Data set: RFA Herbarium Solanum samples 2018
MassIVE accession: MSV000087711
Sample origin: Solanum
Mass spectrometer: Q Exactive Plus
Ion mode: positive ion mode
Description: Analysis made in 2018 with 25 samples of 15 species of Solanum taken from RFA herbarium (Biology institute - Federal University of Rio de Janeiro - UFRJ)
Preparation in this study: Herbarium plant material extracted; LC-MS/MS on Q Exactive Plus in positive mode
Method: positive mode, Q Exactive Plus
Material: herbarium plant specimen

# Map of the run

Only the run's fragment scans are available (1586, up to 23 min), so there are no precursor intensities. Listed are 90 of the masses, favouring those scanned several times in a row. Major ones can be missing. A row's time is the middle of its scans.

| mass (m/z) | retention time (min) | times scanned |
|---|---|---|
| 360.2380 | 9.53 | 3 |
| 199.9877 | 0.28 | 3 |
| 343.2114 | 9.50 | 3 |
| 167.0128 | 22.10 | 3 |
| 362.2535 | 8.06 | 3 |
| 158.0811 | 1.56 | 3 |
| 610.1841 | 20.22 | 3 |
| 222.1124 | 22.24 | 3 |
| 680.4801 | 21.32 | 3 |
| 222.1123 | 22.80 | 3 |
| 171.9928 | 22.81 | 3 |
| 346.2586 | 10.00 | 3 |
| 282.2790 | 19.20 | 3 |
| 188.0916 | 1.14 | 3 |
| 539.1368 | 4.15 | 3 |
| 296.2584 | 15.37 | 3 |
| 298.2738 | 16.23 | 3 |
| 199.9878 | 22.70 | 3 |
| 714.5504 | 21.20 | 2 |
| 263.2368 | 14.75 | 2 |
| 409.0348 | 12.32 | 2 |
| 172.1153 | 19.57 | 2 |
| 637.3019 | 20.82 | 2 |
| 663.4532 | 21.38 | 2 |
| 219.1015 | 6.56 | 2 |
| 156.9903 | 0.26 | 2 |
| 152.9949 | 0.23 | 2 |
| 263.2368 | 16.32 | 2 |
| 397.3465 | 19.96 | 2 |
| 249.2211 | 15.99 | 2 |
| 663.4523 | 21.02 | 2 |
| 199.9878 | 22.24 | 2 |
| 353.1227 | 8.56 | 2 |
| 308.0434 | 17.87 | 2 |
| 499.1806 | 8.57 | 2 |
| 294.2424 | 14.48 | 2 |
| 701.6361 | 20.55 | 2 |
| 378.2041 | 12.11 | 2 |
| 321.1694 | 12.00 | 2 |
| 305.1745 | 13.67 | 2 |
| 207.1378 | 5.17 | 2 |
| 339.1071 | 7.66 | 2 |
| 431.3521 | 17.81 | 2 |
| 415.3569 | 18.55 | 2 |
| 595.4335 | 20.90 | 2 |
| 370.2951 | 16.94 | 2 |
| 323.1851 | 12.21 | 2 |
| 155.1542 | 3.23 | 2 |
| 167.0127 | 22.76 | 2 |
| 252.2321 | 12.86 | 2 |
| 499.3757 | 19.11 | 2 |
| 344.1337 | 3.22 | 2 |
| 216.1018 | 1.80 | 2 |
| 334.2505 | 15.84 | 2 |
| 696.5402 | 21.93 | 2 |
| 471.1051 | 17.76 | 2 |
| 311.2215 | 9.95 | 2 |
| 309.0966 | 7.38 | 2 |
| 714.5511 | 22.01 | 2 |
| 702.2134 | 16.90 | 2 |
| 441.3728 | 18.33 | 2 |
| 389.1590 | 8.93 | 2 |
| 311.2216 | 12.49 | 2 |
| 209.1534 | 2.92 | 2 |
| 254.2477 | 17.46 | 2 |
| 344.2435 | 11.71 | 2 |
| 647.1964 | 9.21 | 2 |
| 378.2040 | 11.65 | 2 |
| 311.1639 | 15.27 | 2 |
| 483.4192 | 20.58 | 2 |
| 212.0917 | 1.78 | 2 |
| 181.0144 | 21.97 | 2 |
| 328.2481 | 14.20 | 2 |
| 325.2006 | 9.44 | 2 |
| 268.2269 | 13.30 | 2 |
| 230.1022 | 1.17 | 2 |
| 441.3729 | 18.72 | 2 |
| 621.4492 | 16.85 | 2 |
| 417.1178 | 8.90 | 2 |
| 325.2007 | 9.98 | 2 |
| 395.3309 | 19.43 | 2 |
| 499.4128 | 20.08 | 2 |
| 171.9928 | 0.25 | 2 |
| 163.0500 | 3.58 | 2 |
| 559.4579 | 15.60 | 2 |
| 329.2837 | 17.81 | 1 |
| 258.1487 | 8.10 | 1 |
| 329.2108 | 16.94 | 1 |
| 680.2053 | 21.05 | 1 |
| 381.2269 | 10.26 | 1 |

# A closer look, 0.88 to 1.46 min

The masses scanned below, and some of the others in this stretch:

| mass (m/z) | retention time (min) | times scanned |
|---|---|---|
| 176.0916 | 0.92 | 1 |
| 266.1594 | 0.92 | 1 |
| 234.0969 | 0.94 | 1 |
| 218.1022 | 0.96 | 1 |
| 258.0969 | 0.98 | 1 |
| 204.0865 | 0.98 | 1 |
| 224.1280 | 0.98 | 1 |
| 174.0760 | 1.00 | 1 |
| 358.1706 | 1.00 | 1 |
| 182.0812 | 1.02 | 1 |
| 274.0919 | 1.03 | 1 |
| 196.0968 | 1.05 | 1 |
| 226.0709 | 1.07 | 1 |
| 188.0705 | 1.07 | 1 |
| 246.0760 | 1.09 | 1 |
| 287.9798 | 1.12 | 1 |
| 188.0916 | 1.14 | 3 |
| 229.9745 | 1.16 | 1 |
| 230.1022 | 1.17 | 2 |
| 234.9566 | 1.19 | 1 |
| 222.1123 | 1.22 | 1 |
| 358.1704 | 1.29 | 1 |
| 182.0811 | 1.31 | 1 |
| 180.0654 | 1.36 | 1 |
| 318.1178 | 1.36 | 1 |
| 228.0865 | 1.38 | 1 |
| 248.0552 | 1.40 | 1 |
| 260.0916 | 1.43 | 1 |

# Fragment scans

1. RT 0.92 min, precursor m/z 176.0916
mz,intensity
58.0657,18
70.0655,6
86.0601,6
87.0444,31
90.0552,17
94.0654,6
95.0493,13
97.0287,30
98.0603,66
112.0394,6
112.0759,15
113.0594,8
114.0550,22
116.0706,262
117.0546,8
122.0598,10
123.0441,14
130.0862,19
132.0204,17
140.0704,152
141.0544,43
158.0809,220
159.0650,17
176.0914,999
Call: The ion is C7H14NO4+. Confidence 1.00.
Assigned peaks:
  58.0657 C3H8N+
  87.0444 C4H7O2+
  90.0552 C3H8NO2+
  95.0493 C6H7O+
  97.0287 C5H5O2+
  98.0603 C5H8NO+
  112.0759 C6H10NO+
  114.0550 C5H8NO2+
  116.0706 C5H10NO2+
  123.0441 C7H7O2+
  130.0862 C6H12NO2+
  140.0704 C7H10NO2+
  141.0544 C7H9O3+
  158.0809 C7H12NO3+
  159.0650 C7H11O4+
  176.0914 C7H14NO4+ (precursor)

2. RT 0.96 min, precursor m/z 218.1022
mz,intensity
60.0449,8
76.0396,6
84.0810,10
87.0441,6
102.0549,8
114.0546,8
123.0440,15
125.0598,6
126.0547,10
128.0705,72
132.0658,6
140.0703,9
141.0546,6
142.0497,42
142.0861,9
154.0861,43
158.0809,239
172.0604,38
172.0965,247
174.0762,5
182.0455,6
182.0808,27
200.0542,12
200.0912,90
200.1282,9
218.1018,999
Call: The ion is C9H16NO5+. Confidence 1.00. Likely class: Carboxylic acids and derivatives.
Ranked candidates:
  CC(C(=O)O)N1CC(O)C(O)C(O)C1CO as [M+H-H2O]+, p=7%
  O=C(O)C1CCC(O)C2C(O)C(O)CN12 as [M+H]+, p=6%
  something else, p=87%
Assigned peaks:
  84.0810 C5H10N+
  123.0440 C7H7O2+
  128.0705 C6H10NO2+
  142.0497 C6H8NO3+
  154.0861 C8H12NO2+
  158.0809 C7H12NO3+
  172.0604 C7H10NO4+
  172.0965 C8H14NO3+
  182.0808 C9H12NO3+
  200.0912 C9H14NO4+
  218.1018 C9H16NO5+ (precursor)

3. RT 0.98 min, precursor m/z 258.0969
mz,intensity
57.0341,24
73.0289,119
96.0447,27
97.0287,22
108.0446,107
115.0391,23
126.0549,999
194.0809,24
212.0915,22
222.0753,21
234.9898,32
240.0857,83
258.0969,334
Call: C11H16NO6+; most likely C11H15NO6 as [M+H]+. No structure assigned. Confidence 0.91.
Assigned peaks:
  73.0289 C3H5O2+
  108.0446 C6H6NO+
  126.0549 C6H8NO2+
  240.0857 C11H14NO5+
  258.0969 C11H16NO6+ (precursor)

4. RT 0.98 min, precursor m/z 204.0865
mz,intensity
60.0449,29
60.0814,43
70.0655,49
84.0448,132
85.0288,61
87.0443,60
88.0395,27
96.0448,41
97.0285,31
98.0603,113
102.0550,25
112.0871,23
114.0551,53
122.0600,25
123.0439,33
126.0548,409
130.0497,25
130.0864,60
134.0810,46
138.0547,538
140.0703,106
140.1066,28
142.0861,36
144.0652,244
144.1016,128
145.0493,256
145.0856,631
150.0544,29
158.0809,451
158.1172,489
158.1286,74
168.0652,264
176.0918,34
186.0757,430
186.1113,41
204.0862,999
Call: The ion is C8H14NO5+. Confidence 1.00.
Assigned peaks:
  60.0449 C2H6NO+
  60.0814 C3H10N+
  70.0655 C4H8N+
  84.0448 C4H6NO+
  85.0288 C4H5O2+
  87.0443 C4H7O2+
  88.0395 C3H6NO2+
  96.0448 C5H6NO+
  97.0285 C5H5O2+
  98.0603 C5H8NO+
  102.0550 C4H8NO2+
  114.0551 C5H8NO2+
  123.0439 C7H7O2+
  126.0548 C6H8NO2+
  130.0497 C5H8NO3+
  130.0864 C6H12NO2+
  134.0810 C5H12NO3+
  138.0547 C7H8NO2+
  140.0703 C7H10NO2+
  142.0861 C7H12NO2+
  144.0652 C6H10NO3+
  145.0493 C6H9O4+
  145.0856 C7H13O3+
  150.0544 C8H8NO2+
  158.0809 C7H12NO3+
  168.0652 C8H10NO3+
  176.0918 C7H14NO4+
  186.0757 C8H12NO4+
  204.0862 C8H14NO5+ (precursor)

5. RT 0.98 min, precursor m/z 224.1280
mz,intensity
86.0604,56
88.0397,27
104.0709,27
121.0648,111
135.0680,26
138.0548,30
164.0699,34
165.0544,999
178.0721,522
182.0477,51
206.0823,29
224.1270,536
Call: The ion is C12H18NO3+. Confidence 0.92.
Assigned peaks:
  86.0604 C4H8NO+
  121.0648 C8H9O+
  165.0544 C9H9O3+
  224.1270 C12H18NO3+ (precursor)

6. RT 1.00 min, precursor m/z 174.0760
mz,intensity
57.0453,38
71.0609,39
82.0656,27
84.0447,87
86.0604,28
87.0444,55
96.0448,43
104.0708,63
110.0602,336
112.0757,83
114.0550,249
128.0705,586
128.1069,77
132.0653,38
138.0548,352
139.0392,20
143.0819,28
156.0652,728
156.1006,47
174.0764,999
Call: The ion is C7H12NO4+. Confidence 1.00. Likely class: Carboxylic acids and derivatives.
Assigned peaks:
  84.0447 C4H6NO+
  87.0444 C4H7O2+
  96.0448 C5H6NO+
  104.0708 C4H10NO2+
  110.0602 C6H8NO+
  112.0757 C6H10NO+
  114.0550 C5H8NO2+
  128.0705 C6H10NO2+
  132.0653 C5H10NO3+
  138.0548 C7H8NO2+
  156.0652 C7H10NO3+
  174.0764 C7H12NO4+ (precursor)

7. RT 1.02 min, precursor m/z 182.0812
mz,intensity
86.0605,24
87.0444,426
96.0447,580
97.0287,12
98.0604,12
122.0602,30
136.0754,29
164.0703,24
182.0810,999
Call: The ion is C9H12NO3+. Confidence 1.00.
Assigned peaks:
  86.0605 C4H8NO+
  87.0444 C4H7O2+
  96.0447 C5H6NO+
  122.0602 C7H8NO+
  136.0754 C8H10NO+
  164.0703 C9H10NO2+
  182.0810 C9H12NO3+ (precursor)

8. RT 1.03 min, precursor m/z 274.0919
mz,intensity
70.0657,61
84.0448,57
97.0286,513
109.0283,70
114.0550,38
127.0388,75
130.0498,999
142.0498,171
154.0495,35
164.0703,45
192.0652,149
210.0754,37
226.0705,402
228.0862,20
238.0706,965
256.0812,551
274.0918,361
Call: The ion is C11H16NO7+. Confidence 0.99. Likely class: Carboxylic acids and derivatives.
Ranked candidates for C11H17NO8 [M+H-H2O]+:
  N-Fructosyl pyroglutamate, O=C(O)C1CCC(=O)N1CC1(O)OC(CO)C(O)C1O, p=12%
  O=C(O)C1CCC(=O)N1CC1(O)OCC(O)C(O)C1O, p=7%
  O=C(CN1C(=O)CCC1C(=O)O)C(O)C(O)C(O)CO, p=4%
  something else, p=77%
Assigned peaks:
  70.0657 C4H8N+
  84.0448 C4H6NO+
  97.0286 C5H5O2+
  109.0283 C6H5O2+
  127.0388 C6H7O3+
  130.0498 C5H8NO3+
  142.0498 C6H8NO3+
  164.0703 C9H10NO2+
  192.0652 C10H10NO3+
  226.0705 C10H12NO5+
  238.0706 C11H12NO5+
  256.0812 C11H14NO6+
  274.0918 C11H16NO7+ (precursor)

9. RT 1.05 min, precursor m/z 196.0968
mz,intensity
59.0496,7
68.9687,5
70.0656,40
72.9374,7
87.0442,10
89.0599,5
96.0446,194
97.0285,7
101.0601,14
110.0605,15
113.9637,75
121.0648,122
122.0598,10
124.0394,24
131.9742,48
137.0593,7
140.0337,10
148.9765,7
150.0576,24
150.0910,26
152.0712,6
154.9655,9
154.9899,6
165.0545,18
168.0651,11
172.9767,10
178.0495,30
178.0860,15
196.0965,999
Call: The ion is C10H14NO3+. Confidence 0.99.
Assigned peaks:
  70.0656 C4H8N+
  87.0442 C4H7O2+
  96.0446 C5H6NO+
  101.0601 C5H9O2+
  110.0605 C6H8NO+
  121.0648 C8H9O+
  122.0598 C7H8NO+
  124.0394 C6H6NO2+
  140.0337 C6H6NO3+
  150.0910 C9H12NO+
  165.0545 C9H9O3+
  168.0651 C8H10NO3+
  178.0860 C10H12NO2+
  196.0965 C10H14NO3+ (precursor)

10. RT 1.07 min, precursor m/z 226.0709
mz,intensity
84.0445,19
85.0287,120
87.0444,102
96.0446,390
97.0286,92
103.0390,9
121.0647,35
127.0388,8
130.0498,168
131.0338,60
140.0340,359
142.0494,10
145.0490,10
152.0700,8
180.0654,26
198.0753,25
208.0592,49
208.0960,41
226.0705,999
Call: The ion is C10H12NO5+. Confidence 1.00.
Assigned peaks:
  84.0445 C4H6NO+
  85.0287 C4H5O2+
  87.0444 C4H7O2+
  96.0446 C5H6NO+
  97.0286 C5H5O2+
  121.0647 C8H9O+
  130.0498 C5H8NO3+
  131.0338 C5H7O4+
  140.0340 C6H6NO3+
  180.0654 C9H10NO3+
  198.0753 C9H12NO4+
  226.0705 C10H12NO5+ (precursor)

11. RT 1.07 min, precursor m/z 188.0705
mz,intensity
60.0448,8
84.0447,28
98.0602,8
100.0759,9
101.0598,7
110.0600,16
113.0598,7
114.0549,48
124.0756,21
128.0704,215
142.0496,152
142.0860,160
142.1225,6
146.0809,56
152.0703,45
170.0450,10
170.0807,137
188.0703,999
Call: Best ion formula, uncertain: C11H10NO2+.

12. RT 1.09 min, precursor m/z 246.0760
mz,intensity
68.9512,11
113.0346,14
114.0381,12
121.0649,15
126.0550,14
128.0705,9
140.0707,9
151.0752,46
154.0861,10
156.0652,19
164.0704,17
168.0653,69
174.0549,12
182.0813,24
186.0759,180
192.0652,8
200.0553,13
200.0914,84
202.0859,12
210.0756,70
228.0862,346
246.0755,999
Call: Fragments with one fitting formula: 168.0653 C8H10NO3+.

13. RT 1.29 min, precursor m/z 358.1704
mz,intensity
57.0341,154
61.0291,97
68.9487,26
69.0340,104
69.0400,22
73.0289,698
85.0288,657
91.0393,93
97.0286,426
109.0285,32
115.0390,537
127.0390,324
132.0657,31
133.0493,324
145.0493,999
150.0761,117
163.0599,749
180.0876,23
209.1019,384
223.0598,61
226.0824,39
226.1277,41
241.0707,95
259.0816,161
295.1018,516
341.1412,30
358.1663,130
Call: Tentatively Gaultherioside, CCOC1OC(COC2OCC(O)C(O)C2O)C(O)C(O)C1O or a related isomer (C13H24O10, [M+NH4]+). Confidence 0.55. Likely class: Organooxygen compounds.
Assigned peaks:
  57.0341 C3H5O+
  61.0291 C2H5O2+
  69.0340 C4H5O+
  73.0289 C3H5O2+
  85.0288 C4H5O2+
  91.0393 C3H7O3+
  97.0286 C5H5O2+
  115.0390 C5H7O3+
  127.0390 C6H7O3+
  133.0493 C5H9O4+
  145.0493 C6H9O4+
  150.0761 C5H12NO4+
  163.0599 C6H11O5+
  209.1019 C8H17O6+
  226.1277 C8H20NO6+
  241.0707 C11H13O6+
  259.0816 C11H15O7+
  295.1018 C11H19O9+

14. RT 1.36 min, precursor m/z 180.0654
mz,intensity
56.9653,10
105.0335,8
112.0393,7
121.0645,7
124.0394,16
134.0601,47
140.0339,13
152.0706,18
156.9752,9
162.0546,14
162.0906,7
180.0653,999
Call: The ion is C9H10NO3+. Confidence 0.98.
Ranked candidates for C9H9NO3 [M+H]+:
  prop-2-enyl 2-oxo-1H-pyridine-3-carboxylate, C=CCOC(=O)c1ccc[nH]c1=O, p=26%
  prop-2-enyl 4-oxo-1H-pyridine-2-carboxylate, C=CCOC(=O)c1cc(=O)cc[nH]1, p=3%
  Hippuric acid, O=C(O)CNC(=O)c1ccccc1, p=3%
  something else, p=68%
Assigned peaks:
  105.0335 C7H5O+
  112.0393 C5H6NO2+
  121.0645 C8H9O+
  124.0394 C6H6NO2+
  134.0601 C8H8NO+
  140.0339 C6H6NO3+
  152.0706 C8H10NO2+
  162.0546 C9H8NO2+
  180.0653 C9H10NO3+ (precursor)

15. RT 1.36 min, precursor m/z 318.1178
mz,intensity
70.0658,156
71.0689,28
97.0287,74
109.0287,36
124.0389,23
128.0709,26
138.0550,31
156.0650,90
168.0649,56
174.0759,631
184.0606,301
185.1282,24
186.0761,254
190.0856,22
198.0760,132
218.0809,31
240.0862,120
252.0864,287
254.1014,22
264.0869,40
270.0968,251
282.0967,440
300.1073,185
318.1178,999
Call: Best ion formula, uncertain: C13H20NO8+. Confidence 0.72.
Assigned peaks:
  70.0658 C4H8N+
  97.0287 C5H5O2+
  109.0287 C6H5O2+
  128.0709 C6H10NO2+
  138.0550 C7H8NO2+
  156.0650 C7H10NO3+
  168.0649 C8H10NO3+
  174.0759 C7H12NO4+
  184.0606 C8H10NO4+
  186.0761 C8H12NO4+
  198.0760 C9H12NO4+
  218.0809 C12H12NO3+
  240.0862 C11H14NO5+
  252.0864 C12H14NO5+
  264.0869 C13H14NO5+
  270.0968 C12H16NO6+
  282.0967 C13H16NO6+
  300.1073 C13H18NO7+
  318.1178 C13H20NO8+ (precursor)

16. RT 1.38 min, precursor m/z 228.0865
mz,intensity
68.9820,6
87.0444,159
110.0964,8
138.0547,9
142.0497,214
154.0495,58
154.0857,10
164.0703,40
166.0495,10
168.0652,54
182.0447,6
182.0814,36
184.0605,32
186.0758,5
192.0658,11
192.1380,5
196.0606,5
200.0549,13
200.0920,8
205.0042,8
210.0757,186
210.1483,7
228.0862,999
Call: C10H14NO5+; most likely C10H13NO5 as [M+H]+. No structure assigned. Confidence 0.82.
Assigned peaks:
  87.0444 C4H7O2+
  138.0547 C7H8NO2+
  142.0497 C6H8NO3+
  154.0495 C7H8NO3+
  154.0857 C8H12NO2+
  164.0703 C9H10NO2+
  166.0495 C8H8NO3+
  168.0652 C8H10NO3+
  182.0814 C9H12NO3+
  184.0605 C8H10NO4+
  192.0658 C10H10NO3+
  200.0549 C8H10NO5+
  210.0757 C10H12NO4+
  228.0862 C10H14NO5+ (precursor)

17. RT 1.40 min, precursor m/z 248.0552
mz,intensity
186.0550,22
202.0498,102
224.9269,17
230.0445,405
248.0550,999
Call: C12H10NO5+; most likely C12H9NO5 as [M+H]+. No structure assigned. Confidence 0.95.
Ranked candidates for C12H9NO5 [M+H]+:
  5-(furan-2-carbonylamino)-2-hydroxybenzoic acid, O=C(Nc1ccc(O)c(C(=O)O)c1)c1ccco1, p=10%
  4-oxo-4-(3-oxo-4H-1,4-benzoxazin-6-yl)but-2-enoic acid, O=C(O)C=CC(=O)c1ccc2c(c1)NC(=O)CO2, p=4%
  something else, p=86%
Assigned peaks:
  186.0550 C11H8NO2+
  202.0498 C11H8NO3+
  230.0445 C12H8NO4+
  248.0550 C12H10NO5+ (precursor)

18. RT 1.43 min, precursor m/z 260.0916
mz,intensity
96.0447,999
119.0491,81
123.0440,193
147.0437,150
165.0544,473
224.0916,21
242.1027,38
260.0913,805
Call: C14H14NO4+; most likely C14H14NO4 as [M]+. No structure assigned. Confidence 0.91.
Ranked candidates for C14H14NO4 [M]+:
  O=C(O)C(Cc1ccc(O)cc1)[n+]1cccc(O)c1 (in silico), p=21%
  something else, p=79%
Assigned peaks:
  96.0447 C5H6NO+
  119.0491 C8H7O+
  123.0440 C7H7O2+
  147.0437 C9H7O2+
  165.0544 C9H9O3+
  260.0913 C14H14NO4+ (precursor)

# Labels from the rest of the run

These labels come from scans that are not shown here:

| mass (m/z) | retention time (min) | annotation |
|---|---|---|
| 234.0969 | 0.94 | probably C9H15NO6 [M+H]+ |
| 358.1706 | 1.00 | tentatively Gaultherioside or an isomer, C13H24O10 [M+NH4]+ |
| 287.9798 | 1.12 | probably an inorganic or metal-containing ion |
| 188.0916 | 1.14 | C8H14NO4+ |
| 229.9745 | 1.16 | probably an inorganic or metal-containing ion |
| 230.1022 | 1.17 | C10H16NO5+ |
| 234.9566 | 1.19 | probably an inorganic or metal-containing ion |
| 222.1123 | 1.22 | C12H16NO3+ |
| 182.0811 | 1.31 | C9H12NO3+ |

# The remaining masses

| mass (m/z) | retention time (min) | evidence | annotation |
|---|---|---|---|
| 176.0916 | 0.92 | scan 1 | C7H14NO4+ |
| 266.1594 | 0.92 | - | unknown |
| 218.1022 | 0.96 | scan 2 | C9H16NO5+ |
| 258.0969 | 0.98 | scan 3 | probably C11H15NO6 [M+H]+ |
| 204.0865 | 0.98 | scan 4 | C8H14NO5+ |
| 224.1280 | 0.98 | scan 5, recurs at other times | C12H18NO3+ (perhaps background, or a peak's tail) |
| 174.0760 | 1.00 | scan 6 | C7H12NO4+ |
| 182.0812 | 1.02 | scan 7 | C9H12NO3+ |
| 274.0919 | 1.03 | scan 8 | C11H16NO7+ |
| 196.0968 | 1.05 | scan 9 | C10H14NO3+ |
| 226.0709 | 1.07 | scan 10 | C10H12NO5+ |
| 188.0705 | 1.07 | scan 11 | tentatively C11H10NO2+ |
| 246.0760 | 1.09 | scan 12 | unknown |
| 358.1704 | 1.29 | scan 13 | tentatively Gaultherioside or an isomer, C13H24O10 [M+NH4]+ |
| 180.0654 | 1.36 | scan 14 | C9H10NO3+ |
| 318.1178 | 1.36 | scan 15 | tentatively C13H20NO8+ |
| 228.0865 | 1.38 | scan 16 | probably C10H13NO5 [M+H]+ |
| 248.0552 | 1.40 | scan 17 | probably C12H9NO5 [M+H]+ |
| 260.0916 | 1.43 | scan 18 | probably C14H14NO4 [M]+ |